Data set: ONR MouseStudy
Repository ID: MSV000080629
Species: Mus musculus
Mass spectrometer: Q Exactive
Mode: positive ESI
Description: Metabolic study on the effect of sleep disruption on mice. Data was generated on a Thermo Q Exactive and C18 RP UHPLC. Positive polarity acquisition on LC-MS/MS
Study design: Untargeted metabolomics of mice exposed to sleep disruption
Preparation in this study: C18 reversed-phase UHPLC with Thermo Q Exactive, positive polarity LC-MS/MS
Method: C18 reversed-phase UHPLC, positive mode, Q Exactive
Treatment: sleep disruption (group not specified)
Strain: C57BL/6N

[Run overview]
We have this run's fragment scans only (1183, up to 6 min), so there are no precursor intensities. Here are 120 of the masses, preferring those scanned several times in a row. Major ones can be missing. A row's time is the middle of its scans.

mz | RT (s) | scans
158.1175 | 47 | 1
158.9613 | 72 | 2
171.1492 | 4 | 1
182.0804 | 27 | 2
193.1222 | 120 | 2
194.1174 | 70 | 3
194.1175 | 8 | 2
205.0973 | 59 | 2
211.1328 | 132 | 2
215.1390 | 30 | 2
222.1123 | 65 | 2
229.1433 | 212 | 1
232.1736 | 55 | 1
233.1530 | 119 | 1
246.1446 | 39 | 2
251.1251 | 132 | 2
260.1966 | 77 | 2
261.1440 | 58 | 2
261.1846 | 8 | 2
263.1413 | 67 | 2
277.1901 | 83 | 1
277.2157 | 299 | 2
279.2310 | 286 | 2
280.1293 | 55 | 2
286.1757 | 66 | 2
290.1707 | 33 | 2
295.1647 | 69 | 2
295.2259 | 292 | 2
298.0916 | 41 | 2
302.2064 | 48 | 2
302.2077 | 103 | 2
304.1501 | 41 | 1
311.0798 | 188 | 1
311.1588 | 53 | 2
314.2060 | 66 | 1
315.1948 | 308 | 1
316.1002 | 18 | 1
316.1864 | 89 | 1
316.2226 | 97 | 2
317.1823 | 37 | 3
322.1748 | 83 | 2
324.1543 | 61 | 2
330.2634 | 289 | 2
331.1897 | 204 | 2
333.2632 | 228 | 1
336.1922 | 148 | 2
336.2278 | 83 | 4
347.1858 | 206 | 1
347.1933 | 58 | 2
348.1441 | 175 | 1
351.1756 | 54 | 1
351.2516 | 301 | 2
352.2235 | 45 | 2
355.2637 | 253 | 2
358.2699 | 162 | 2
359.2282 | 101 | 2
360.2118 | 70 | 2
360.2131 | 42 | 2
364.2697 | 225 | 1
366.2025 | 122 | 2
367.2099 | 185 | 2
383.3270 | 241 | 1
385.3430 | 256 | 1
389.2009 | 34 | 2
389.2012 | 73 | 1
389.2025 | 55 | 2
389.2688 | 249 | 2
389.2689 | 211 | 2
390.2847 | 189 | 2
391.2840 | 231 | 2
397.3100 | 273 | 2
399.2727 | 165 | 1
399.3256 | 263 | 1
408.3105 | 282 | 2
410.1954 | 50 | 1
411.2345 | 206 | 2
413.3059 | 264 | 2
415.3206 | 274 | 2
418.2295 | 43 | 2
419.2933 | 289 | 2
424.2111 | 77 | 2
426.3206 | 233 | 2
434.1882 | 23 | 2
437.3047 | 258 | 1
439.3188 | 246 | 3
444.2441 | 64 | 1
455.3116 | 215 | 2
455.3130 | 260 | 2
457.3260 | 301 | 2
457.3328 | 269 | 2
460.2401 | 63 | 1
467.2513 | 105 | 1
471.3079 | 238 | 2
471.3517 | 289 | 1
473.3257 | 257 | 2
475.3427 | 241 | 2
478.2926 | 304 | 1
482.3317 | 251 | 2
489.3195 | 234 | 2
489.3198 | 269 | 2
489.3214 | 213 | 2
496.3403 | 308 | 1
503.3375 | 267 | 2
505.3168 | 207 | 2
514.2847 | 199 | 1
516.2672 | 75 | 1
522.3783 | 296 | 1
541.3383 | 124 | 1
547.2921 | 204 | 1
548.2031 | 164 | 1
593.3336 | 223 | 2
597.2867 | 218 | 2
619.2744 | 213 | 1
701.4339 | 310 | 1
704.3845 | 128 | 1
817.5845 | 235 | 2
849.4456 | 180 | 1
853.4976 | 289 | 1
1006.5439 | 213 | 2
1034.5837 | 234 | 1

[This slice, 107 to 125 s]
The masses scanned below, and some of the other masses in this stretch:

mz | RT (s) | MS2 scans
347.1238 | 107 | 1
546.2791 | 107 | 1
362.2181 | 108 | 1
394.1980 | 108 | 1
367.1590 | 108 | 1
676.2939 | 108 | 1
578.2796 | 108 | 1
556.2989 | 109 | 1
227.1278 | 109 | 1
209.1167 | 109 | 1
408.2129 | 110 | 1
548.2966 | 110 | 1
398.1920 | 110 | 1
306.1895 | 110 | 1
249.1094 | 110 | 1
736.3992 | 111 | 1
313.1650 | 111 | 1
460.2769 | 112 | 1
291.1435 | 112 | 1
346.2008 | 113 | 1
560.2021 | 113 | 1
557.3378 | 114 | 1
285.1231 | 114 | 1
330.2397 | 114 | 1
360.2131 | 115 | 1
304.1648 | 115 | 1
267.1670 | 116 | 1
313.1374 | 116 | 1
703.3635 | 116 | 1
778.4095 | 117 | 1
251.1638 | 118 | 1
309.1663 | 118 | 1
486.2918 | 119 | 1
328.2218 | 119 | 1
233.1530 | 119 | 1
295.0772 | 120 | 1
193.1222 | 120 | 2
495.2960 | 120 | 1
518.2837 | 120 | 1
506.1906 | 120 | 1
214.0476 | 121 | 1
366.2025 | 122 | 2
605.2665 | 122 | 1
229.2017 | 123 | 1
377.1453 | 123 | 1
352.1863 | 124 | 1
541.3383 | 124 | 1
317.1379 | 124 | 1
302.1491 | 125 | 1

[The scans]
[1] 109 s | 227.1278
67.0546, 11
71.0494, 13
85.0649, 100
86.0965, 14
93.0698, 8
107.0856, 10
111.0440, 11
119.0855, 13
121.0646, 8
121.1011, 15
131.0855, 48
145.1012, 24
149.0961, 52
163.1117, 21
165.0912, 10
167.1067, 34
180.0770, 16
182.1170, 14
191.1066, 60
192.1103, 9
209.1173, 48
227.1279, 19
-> Neutral losses: H2O to 209.1173, 2 H2O to 191.1066, C2H4O2 to 167.1067, CH2O2 + H2O to 163.1117. Small ions: 121.1011 C9H13+, 119.0855 C9H11+, 107.0856 C8H11+, 93.0698 C7H9+, 86.0965 C5H12N+, 71.0494 C4H7O+, 67.0546 C5H7+.

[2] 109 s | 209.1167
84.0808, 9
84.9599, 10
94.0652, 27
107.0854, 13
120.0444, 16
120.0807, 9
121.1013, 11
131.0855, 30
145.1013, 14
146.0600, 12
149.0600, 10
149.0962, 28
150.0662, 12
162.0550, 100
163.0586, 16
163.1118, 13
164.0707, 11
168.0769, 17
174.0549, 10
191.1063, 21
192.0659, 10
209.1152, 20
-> The ion is C12H17O3+. This scan alone may not settle the call.

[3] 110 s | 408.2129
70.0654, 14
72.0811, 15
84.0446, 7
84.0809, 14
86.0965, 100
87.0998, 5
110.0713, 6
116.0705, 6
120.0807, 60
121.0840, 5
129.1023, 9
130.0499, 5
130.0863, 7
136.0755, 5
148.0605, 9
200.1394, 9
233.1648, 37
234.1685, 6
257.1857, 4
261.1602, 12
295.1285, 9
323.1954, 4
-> Ion C20H30N3O6+, likely [M+H]+ of C20H29N3O6; structure open. Estimated probability 1.00. Likely class: Polypeptides.
Possible structures for C20H29N3O6 [M+H]+ (probability): 17% Ile-Phe-Glu, CCC(C)C(N)C(=O)NC(Cc1ccccc1)C(=O)NC(CCC(=O)O)C(=O)O | 12% Leu-Phe-Glu, CC(C)CC(N)C(=O)NC(Cc1ccccc1)C(=O)NC(CCC(=O)O)C(=O)O | 71% none of these
Fragment ions: 70.0654 = C4H8N+ | 72.0811 = C4H10N+ | 84.0446 = C4H6NO+ | 84.0809 = C5H10N+ | 86.0965 = C5H12N+ | 110.0713 = C5H8N3+ | 116.0705 = C5H10NO2+ | 120.0807 = C8H10N+ | 129.1023 = C6H13N2O+ | 130.0499 = C5H8NO3+ | 130.0863 = C6H12NO2+ | 136.0755 = C8H10NO+ | 148.0605 = C5H10NO4+ | 200.1394 = C9H18N3O2+ | 233.1648 = C14H21N2O+ | 257.1857 = C13H25N2O3+ | 261.1602 = C15H21N2O2+ | 295.1285 = C14H19N2O5+ | 323.1954 = C17H27N2O4+ (C3H3NO2 lost)

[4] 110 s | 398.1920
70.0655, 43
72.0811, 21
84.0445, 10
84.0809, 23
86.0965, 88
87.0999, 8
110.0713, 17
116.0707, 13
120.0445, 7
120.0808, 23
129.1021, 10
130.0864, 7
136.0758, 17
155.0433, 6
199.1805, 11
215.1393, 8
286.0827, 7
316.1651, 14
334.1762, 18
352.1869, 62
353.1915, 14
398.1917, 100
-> Best ion formula, uncertain: C18H28N3O7+. Estimated probability 0.72.
Fragment ions: 70.0655 = C4H8N+ | 72.0811 = C4H10N+ | 84.0445 = C4H6NO+ | 84.0809 = C5H10N+ | 86.0965 = C5H12N+ | 110.0713 = C5H8N3+ | 116.0707 = C5H10NO2+ | 120.0445 = C7H6NO+ | 120.0808 = C8H10N+ | 129.1021 = C6H13N2O+ | 130.0864 = C6H12NO2+ | 136.0758 = C8H10NO+ | 199.1805 = C11H23N2O+ | 215.1393 = C10H19N2O3+ | 316.1651 = C17H22N3O3+ | 334.1762 = C17H24N3O4+ (CH2O2 + H2O lost) | 352.1869 = C17H26N3O5+ (CH2O2 lost) | 398.1917 = C18H28N3O7+ (precursor)

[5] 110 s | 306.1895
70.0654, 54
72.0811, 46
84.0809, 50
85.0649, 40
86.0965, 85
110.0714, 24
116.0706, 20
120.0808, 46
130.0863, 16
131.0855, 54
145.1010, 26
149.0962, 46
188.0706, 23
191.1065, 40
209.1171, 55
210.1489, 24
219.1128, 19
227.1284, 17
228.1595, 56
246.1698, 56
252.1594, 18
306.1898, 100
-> Ion C14H28NO6+, likely [M+H]+ of C14H27NO6; structure open. Estimated probability 0.87.
Fragment ions: 70.0654 = C4H8N+ | 72.0811 = C4H10N+ | 84.0809 = C5H10N+ | 85.0649 = C5H9O+ | 86.0965 = C5H12N+ | 116.0706 = C5H10NO2+ | 120.0808 = C8H10N+ | 130.0863 = C6H12NO2+ | 131.0855 = C10H11+ | 145.1010 = C11H13+ | 149.0962 = C10H13O+ | 191.1065 = C12H15O2+ | 209.1171 = C12H17O3+ | 210.1489 = C12H20NO2+ | 227.1284 = C12H19O4+ | 228.1595 = C12H22NO3+ (C2H6O3 lost) | 246.1698 = C12H24NO4+ (C2H4O2 lost) | 252.1594 = C14H22NO3+ (3 H2O lost) | 306.1898 = C14H28NO6+ (precursor)

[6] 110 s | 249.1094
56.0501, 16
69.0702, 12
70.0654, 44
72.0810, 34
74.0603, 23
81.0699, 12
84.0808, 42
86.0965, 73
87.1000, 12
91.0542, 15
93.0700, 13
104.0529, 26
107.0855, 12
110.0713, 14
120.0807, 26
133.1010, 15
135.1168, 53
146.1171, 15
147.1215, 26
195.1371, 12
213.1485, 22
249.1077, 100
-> Small ions: 135.1168 C10H15+, 133.1010 C10H13+, 120.0807 C8H10N+, 107.0855 C8H11+, 93.0700 C7H9+, 91.0542 C7H7+, 86.0965 C5H12N+, 84.0808 C5H10N+, 81.0699 C6H9+, 74.0603 C3H8NO+, 72.0810 C4H10N+, 70.0654 C4H8N+, 69.0702 C5H9+, 56.0501 C3H6N+.

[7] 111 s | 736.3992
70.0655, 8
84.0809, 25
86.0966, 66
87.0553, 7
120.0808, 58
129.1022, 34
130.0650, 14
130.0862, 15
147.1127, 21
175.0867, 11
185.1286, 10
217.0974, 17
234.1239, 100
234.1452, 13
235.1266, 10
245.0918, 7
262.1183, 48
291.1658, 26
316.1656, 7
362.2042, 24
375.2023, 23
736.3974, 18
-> Ion C33H54N9O10+, likely [M+H]+ of C33H53N9O10; structure open. Estimated probability 0.86. Likely class: Polypeptides.
Possible structures for C33H53N9O10 [M+H]+ (probability): 16% CC(C)CC(NC(=O)C(Cc1ccccc1)NC(=O)C(N)CC(N)=O)C(=O)NC(C)C(=O)NCC(=O)NC(CO)C(=O)NC(CCCCN)C(=O)O (in silico) | 84% none of these
Fragment ions: 70.0655 = C4H8N+ | 84.0809 = C5H10N+ | 86.0966 = C5H12N+ | 87.0553 = C3H7N2O+ | 120.0808 = C8H10N+ | 129.1022 = C6H13N2O+ | 130.0650 = C9H8N+ | 130.0862 = C6H12NO2+ | 147.1127 = C6H15N2O2+ | 175.0867 = C10H11N2O+ | 185.1286 = C9H17N2O2+ | 217.0974 = C12H13N2O2+ | 234.1239 = C12H16N3O2+ | 245.0918 = C13H13N2O3+ | 262.1183 = C13H16N3O3+ | 316.1656 = C17H22N3O3+ | 736.3974 = C33H54N9O10+ (precursor)

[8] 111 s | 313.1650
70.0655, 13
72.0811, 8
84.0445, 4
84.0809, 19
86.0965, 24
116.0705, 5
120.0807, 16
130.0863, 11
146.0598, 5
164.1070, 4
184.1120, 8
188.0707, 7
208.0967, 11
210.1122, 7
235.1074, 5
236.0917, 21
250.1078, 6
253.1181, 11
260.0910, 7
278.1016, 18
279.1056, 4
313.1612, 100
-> Small ions: 120.0807 C8H10N+, 116.0705 C5H10NO2+, 86.0965 C5H12N+, 84.0809 C5H10N+, 84.0445 C4H6NO+, 72.0811 C4H10N+, 70.0655 C4H8N+.

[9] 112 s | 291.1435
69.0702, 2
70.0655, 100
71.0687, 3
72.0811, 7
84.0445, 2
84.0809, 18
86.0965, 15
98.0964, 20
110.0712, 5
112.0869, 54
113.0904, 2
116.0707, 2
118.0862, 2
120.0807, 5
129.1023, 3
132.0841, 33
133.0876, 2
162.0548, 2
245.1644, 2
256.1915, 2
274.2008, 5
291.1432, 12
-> Small ions: 120.0807 C8H10N+, 98.0964 C6H12N+, 86.0965 C5H12N+, 84.0809 C5H10N+, 72.0811 C4H10N+, 70.0655 C4H8N+.

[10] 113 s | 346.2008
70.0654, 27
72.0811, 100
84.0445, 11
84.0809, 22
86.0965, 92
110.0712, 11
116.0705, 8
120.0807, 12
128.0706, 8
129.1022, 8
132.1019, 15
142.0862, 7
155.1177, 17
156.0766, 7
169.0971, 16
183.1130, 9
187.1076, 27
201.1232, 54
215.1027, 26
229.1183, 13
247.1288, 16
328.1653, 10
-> Small ions: 120.0807 C8H10N+, 116.0705 C5H10NO2+, 86.0965 C5H12N+, 84.0809 C5H10N+, 84.0445 C4H6NO+, 72.0811 C4H10N+, 70.0654 C4H8N+.

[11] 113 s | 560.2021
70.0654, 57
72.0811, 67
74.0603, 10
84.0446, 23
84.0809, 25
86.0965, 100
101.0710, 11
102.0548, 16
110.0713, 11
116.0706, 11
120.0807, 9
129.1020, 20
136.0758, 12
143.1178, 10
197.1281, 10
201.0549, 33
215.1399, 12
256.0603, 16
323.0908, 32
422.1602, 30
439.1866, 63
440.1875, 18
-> Small ions: 120.0807 C8H10N+, 116.0706 C5H10NO2+, 102.0548 C4H8NO2+, 101.0710 C4H9N2O+, 86.0965 C5H12N+, 84.0809 C5H10N+, 84.0446 C4H6NO+, 74.0603 C3H8NO+, 72.0811 C4H10N+, 70.0654 C4H8N+.

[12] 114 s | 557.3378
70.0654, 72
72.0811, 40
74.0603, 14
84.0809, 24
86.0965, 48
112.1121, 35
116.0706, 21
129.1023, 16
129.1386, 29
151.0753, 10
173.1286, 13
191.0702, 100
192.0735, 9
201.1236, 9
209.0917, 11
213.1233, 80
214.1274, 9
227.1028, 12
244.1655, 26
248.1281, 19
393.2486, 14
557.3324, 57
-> Small ions: 129.1386 C7H17N2+, 116.0706 C5H10NO2+, 112.1121 C7H14N+, 86.0965 C5H12N+, 84.0809 C5H10N+, 74.0603 C3H8NO+, 72.0811 C4H10N+, 70.0654 C4H8N+.

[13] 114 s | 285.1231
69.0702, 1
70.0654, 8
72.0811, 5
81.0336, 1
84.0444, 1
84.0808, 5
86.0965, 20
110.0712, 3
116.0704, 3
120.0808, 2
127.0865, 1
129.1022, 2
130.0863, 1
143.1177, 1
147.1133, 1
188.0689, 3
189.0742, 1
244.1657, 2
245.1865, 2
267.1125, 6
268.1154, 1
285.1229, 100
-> The ion is C16H17N2O3+. This scan alone may not settle the call. Estimated probability 0.96.
Fragment ions: 69.0702 = C5H9+ | 70.0654 = C4H8N+ | 72.0811 = C4H10N+ | 81.0336 = C5H5O+ | 84.0444 = C4H6NO+ | 84.0808 = C5H10N+ | 116.0704 = C5H10NO2+ | 120.0808 = C8H10N+ | 127.0865 = C6H11N2O+ | 130.0863 = C6H12NO2+ | 267.1125 = C16H15N2O2+ (H2O lost) | 285.1229 = C16H17N2O3+ (precursor)

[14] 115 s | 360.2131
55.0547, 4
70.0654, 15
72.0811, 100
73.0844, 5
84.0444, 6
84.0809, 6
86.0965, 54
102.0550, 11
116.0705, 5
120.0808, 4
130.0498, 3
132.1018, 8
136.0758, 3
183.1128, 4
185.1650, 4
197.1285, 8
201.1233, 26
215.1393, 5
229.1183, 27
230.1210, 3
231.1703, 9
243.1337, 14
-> Ion C16H30N3O6+, likely [M+H]+ of C16H29N3O6; structure open. Estimated probability 1.00.
Possible structures for C16H29N3O6 [M+H]+ (probability): 7% Val-Glu-Ile, CCC(C)C(NC(=O)C(CCC(=O)O)NC(=O)C(N)C(C)C)C(=O)O | 3% Glu-Val-Ile, CCC(C)C(NC(=O)C(NC(=O)C(N)CCC(=O)O)C(C)C)C(=O)O | 90% none of these
Fragment ions: 70.0654 = C4H8N+ | 72.0811 = C4H10N+ | 84.0444 = C4H6NO+ | 84.0809 = C5H10N+ | 86.0965 = C5H12N+ | 102.0550 = C4H8NO2+ | 116.0705 = C5H10NO2+ | 120.0808 = C8H10N+ | 132.1018 = C6H14NO2+ | 183.1128 = C9H15N2O2+ | 197.1285 = C10H17N2O2+ | 201.1233 = C9H17N2O3+ | 215.1393 = C10H19N2O3+ | 229.1183 = C10H17N2O4+ | 231.1703 = C11H23N2O3+ | 243.1337 = C11H19N2O4+

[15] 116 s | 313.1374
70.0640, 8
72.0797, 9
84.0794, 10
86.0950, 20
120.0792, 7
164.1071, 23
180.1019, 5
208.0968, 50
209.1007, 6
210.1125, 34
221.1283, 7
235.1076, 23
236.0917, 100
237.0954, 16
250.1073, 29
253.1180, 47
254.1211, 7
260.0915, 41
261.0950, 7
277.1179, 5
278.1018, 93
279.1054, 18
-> Best ion formula, uncertain: C14H21N2O6+. Estimated probability 0.76.
Fragment ions: 164.1071 = C10H14NO+ | 180.1019 = C10H14NO2+ | 208.0968 = C11H14NO3+ | 210.1125 = C11H16NO3+ | 221.1283 = C12H17N2O2+ (C2H4O4 lost) | 235.1076 = C12H15N2O3+ (C2H6O3 lost) | 236.0917 = C12H14NO4+ (C2H7NO2 lost) | 250.1073 = C13H16NO4+ (CH5NO2 lost) | 253.1180 = C12H17N2O4+ (C2H4O2 lost) | 260.0915 = C14H14NO4+ (2 H2O + NH3 lost) | 277.1179 = C14H17N2O4+ (2 H2O lost) | 278.1018 = C14H16NO5+ (H2O + NH3 lost)

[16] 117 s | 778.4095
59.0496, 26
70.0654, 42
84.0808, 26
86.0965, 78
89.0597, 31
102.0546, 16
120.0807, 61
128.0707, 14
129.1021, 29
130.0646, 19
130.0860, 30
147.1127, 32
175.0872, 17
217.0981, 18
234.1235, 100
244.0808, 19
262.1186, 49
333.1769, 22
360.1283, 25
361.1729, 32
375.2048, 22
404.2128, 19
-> Best ion formula, uncertain: C35H56N9O11+. Estimated probability 0.76.
Fragment ions: 59.0496 = C3H7O+ | 70.0654 = C4H8N+ | 84.0808 = C5H10N+ | 86.0965 = C5H12N+ | 89.0597 = C4H9O2+ | 102.0546 = C4H8NO2+ | 120.0807 = C8H10N+ | 128.0707 = C6H10NO2+ | 129.1021 = C6H13N2O+ | 130.0646 = C9H8N+ | 130.0860 = C6H12NO2+ | 147.1127 = C6H15N2O2+ | 175.0872 = C10H11N2O+ | 217.0981 = C12H13N2O2+ | 234.1235 = C12H16N3O2+ | 244.0808 = C10H14NO6+ | 262.1186 = C13H16N3O3+

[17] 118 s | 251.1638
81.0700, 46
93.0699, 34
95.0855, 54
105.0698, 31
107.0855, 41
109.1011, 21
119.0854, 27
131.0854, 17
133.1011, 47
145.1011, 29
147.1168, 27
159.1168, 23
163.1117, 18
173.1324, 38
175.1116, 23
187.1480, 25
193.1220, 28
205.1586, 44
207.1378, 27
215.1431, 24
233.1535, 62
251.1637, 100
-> Neutral losses: H2O to 233.1535, 2 H2O to 215.1431, CH2O2 to 205.1586, CH2O2 + H2O to 187.1480. Small ions: 173.1324 C13H17+, 159.1168 C12H15+, 147.1168 C11H15+, 145.1011 C11H13+, 133.1011 C10H13+, 131.0854 C10H11+, 119.0854 C9H11+, 109.1011 C8H13+, 107.0855 C8H11+, 105.0698 C8H9+, 95.0855 C7H11+, 93.0699 C7H9+, 81.0700 C6H9+.

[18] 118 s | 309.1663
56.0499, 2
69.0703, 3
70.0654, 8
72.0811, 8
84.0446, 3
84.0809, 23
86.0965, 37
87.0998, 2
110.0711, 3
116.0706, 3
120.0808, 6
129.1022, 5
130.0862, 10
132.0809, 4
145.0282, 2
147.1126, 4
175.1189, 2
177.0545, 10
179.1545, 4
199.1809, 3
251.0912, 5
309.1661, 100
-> Tentative formulas, best first: C13H21N6O3+ 0.65; C12H25N2O7+ 0.22; C13H29N2O2S2+ 0.11. Top candidate: [M+H]+ of C13H20N6O3. If C13H21N6O3+: peaks explained: 179.1545 C11H19N2+, 175.1189 C6H15N4O2+, 147.1126 C6H15N2O2+, 145.0282 C9H5O2+, 132.0809 C9H10N+, 130.0862 C6H12NO2+, 129.1022 C6H13N2O+, 120.0808 C8H10N+, 116.0706 C5H10NO2+, 110.0711 C5H8N3+, 86.0965 C5H12N+, 84.0809 C5H10N+, 84.0446 C4H6NO+, 72.0811 C4H10N+, 70.0654 C4H8N+, 69.0703 C5H9+, 56.0499 C3H6N+.

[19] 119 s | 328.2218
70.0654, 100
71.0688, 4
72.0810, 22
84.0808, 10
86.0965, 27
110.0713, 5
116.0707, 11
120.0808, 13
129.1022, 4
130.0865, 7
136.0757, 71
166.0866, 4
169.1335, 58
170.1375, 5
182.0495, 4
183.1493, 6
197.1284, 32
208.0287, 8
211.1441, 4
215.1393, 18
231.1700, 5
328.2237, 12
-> Ion C16H30N3O4+, likely [M+H]+ of C16H29N3O4; structure open. Estimated probability 0.71.
Possible structures for C16H29N3O4 [M+H]+ (probability): 5% CCC(C)C(NC(=O)C1CCCN1C(=O)C(N)C(C)C)C(=O)O | 5% Diprotin B, CC(C)CC(NC(=O)C1CCCN1C(=O)C(N)C(C)C)C(=O)O | 5% Ile-Pro-Val, CCC(C)C(N)C(=O)N1CCCC1C(=O)NC(C(=O)O)C(C)C | 85% none of these
Fragment ions: 70.0654 = C4H8N+ | 72.0810 = C4H10N+ | 84.0808 = C5H10N+ | 86.0965 = C5H12N+ | 110.0713 = C5H8N3+ | 116.0707 = C5H10NO2+ | 120.0808 = C8H10N+ | 130.0865 = C6H12NO2+ | 136.0757 = C8H10NO+ | 166.0866 = C9H12NO2+ | 169.1335 = C9H17N2O+ | 183.1493 = C10H19N2O+ | 197.1284 = C10H17N2O2+ | 215.1393 = C10H19N2O3+ | 231.1700 = C11H23N2O3+ (C5H7NO lost) | 328.2237 = C16H30N3O4+ (precursor)

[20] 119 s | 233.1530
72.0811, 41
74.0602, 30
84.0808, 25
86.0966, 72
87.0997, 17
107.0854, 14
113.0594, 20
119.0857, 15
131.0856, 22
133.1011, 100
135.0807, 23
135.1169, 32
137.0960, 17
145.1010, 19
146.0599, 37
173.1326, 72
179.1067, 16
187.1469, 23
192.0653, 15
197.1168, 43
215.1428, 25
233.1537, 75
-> Neutral losses: H2O to 215.1428, CH2O2 to 187.1469, C2H4O2 to 173.1326. Small ions: 173.1326 C13H17+, 145.1010 C11H13+, 135.1169 C10H15+, 133.1011 C10H13+, 131.0856 C10H11+, 119.0857 C9H11+, 107.0854 C8H11+, 86.0966 C5H12N+, 84.0808 C5H10N+, 72.0811 C4H10N+.

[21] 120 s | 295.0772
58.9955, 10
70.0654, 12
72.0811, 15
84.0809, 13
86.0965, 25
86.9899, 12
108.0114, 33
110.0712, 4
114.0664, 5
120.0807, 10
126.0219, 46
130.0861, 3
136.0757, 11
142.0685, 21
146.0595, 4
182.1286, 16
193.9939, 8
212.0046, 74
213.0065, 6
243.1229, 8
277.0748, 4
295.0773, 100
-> Ion C10H19N2O4S2+, likely [M+H]+ of C10H18N2O4S2; structure open. Estimated probability 0.78. Likely class: Carboxylic acids and derivatives.
Possible structures for C10H18N2O4S2 [M+H]+ (probability): 48% CCC(C)C1=NC(C(=O)NCCS(=O)(=O)O)CS1 | 52% none of these
Fragment ions: 58.9955 = C2H3S+ | 70.0654 = C4H8N+ | 72.0811 = C4H10N+ | 84.0809 = C5H10N+ | 86.0965 = C5H12N+ | 86.9899 = C3H3OS+ | 108.0114 = C2H6NO2S+ | 120.0807 = C8H10N+ | 126.0219 = C2H8NO3S+ | 130.0861 = C6H12NO2+ | 136.0757 = C8H10NO+ | 142.0685 = C7H12NS+ | 146.0595 = C9H8NO+ | 193.9939 = C5H8NO3S2+ | 212.0046 = C5H10NO4S2+ (C5H9N lost) | 295.0773 = C10H19N2O4S2+ (precursor)

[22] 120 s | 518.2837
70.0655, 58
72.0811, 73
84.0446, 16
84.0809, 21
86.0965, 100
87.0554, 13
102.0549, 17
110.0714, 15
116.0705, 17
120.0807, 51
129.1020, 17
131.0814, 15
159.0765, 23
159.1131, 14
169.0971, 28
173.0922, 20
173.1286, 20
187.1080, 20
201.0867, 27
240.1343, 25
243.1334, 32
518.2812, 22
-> Small ions: 131.0814 C5H11N2O2+, 120.0807 C8H10N+, 116.0705 C5H10NO2+, 102.0549 C4H8NO2+, 87.0554 C3H7N2O+, 86.0965 C5H12N+, 84.0809 C5H10N+, 84.0446 C4H6NO+, 72.0811 C4H10N+, 70.0655 C4H8N+.

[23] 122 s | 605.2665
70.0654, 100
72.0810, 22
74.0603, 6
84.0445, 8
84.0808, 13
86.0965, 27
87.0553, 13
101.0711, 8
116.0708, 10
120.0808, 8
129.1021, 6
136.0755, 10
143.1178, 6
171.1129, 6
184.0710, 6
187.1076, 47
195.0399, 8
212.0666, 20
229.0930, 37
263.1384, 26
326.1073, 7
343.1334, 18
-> Ion C26H37N8O9+, likely [M+H]+ of C26H36N8O9; structure open. Estimated probability 0.90. Likely class: Polypeptides.
Possible structures for C26H36N8O9 [M+H]+ (probability): 22% NC(=O)CC(N)C(=O)NC(CC(N)=O)C(=O)NC(CC(N)=O)C(=O)N1CCCC1C(=O)NC(Cc1ccccc1)C(=O)O (in silico) | 78% none of these
Fragment ions: 70.0654 = C4H8N+ | 72.0810 = C4H10N+ | 74.0603 = C3H8NO+ | 84.0445 = C4H6NO+ | 84.0808 = C5H10N+ | 86.0965 = C5H12N+ | 87.0553 = C3H7N2O+ | 101.0711 = C4H9N2O+ | 116.0708 = C5H10NO2+ | 120.0808 = C8H10N+ | 129.1021 = C6H13N2O+ | 136.0755 = C8H10NO+ | 143.1178 = C7H15N2O+ | 171.1129 = C8H15N2O2+ | 184.0710 = C7H10N3O3+ | 187.1076 = C8H15N2O3+ | 195.0399 = C8H7N2O4+ | 263.1384 = C14H19N2O3+

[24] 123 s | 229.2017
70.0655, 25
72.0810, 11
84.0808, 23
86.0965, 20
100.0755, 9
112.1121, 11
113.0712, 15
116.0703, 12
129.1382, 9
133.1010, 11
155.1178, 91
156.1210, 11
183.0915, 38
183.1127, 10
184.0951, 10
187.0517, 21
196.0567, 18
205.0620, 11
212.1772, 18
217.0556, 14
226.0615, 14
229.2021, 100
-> Ion C11H25N4O+, likely [M+H]+ of C11H24N4O; structure open. This scan alone may not settle the call. Estimated probability 0.86.
Possible structures for C11H24N4O [M+H]+ (probability): 14% NCCCNCCCCN1CCCNC1=O (in silico) | 3% N-(3-aminopropyl)-N'-(3-isocyanatopropyl)butane-1,4-diamine, NCCCNCCCCNCCCN=C=O | 83% none of these
Fragment ions: 70.0655 = C4H8N+ | 72.0810 = C4H10N+ | 84.0808 = C5H10N+ | 86.0965 = C5H12N+ | 100.0755 = C5H10NO+ | 112.1121 = C7H14N+ | 113.0712 = C5H9N2O+ | 129.1382 = C7H17N2+ | 155.1178 = C8H15N2O+ (C3H10N2 lost) | 229.2021 = C11H25N4O+ (precursor)

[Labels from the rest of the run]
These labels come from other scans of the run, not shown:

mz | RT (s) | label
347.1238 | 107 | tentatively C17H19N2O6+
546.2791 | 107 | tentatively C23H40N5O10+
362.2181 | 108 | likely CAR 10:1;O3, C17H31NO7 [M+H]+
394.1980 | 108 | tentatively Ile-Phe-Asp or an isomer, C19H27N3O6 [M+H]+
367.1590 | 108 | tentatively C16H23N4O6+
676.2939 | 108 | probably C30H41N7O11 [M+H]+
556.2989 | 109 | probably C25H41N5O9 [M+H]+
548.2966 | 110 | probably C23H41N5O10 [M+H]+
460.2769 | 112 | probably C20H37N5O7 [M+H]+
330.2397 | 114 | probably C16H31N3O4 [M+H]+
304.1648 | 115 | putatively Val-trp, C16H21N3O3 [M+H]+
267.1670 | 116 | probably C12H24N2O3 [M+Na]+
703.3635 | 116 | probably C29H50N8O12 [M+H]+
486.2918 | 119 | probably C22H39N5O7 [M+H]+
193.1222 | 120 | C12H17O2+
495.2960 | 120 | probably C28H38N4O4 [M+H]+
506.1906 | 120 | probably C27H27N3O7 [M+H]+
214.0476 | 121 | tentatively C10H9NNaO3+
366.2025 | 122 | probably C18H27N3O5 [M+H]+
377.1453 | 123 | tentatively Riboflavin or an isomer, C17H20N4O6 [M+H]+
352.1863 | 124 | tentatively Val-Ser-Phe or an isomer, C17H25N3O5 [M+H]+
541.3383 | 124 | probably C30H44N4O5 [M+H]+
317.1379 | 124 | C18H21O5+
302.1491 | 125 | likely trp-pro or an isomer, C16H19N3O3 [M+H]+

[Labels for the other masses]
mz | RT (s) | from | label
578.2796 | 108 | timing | probably [M+Na]+ of the molecule that gives 556.2989 (C25H41N5O9)
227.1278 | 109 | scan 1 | not assigned
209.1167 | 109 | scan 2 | probably C12H17O3+
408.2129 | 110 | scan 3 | probably C20H29N3O6 [M+H]+
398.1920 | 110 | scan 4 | tentatively C18H28N3O7+
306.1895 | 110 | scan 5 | probably C14H27NO6 [M+H]+
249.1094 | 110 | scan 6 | not assigned
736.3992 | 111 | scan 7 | probably C33H53N9O10 [M+H]+
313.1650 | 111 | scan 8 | not assigned
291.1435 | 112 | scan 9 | not assigned
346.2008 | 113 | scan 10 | not assigned
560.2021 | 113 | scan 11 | not assigned
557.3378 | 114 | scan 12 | not assigned
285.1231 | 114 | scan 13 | probably C16H17N2O3+
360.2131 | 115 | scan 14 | probably C16H29N3O6 [M+H]+
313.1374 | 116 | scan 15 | tentatively C14H21N2O6+
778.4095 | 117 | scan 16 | tentatively C35H56N9O11+
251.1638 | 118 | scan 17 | not assigned
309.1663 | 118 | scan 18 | not assigned
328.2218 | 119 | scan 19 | probably C16H29N3O4 [M+H]+
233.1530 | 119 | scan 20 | not assigned
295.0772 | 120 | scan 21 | probably C10H18N2O4S2 [M+H]+
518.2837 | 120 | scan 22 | not assigned
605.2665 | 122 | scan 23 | probably C26H36N8O9 [M+H]+
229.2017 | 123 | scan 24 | probably C11H24N4O [M+H]+

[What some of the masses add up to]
- At 109 s, 2 masses probably come from one molecule, C25H41N5O9: 556.2989 [M+H]+ and 578.2796 [M+Na]+.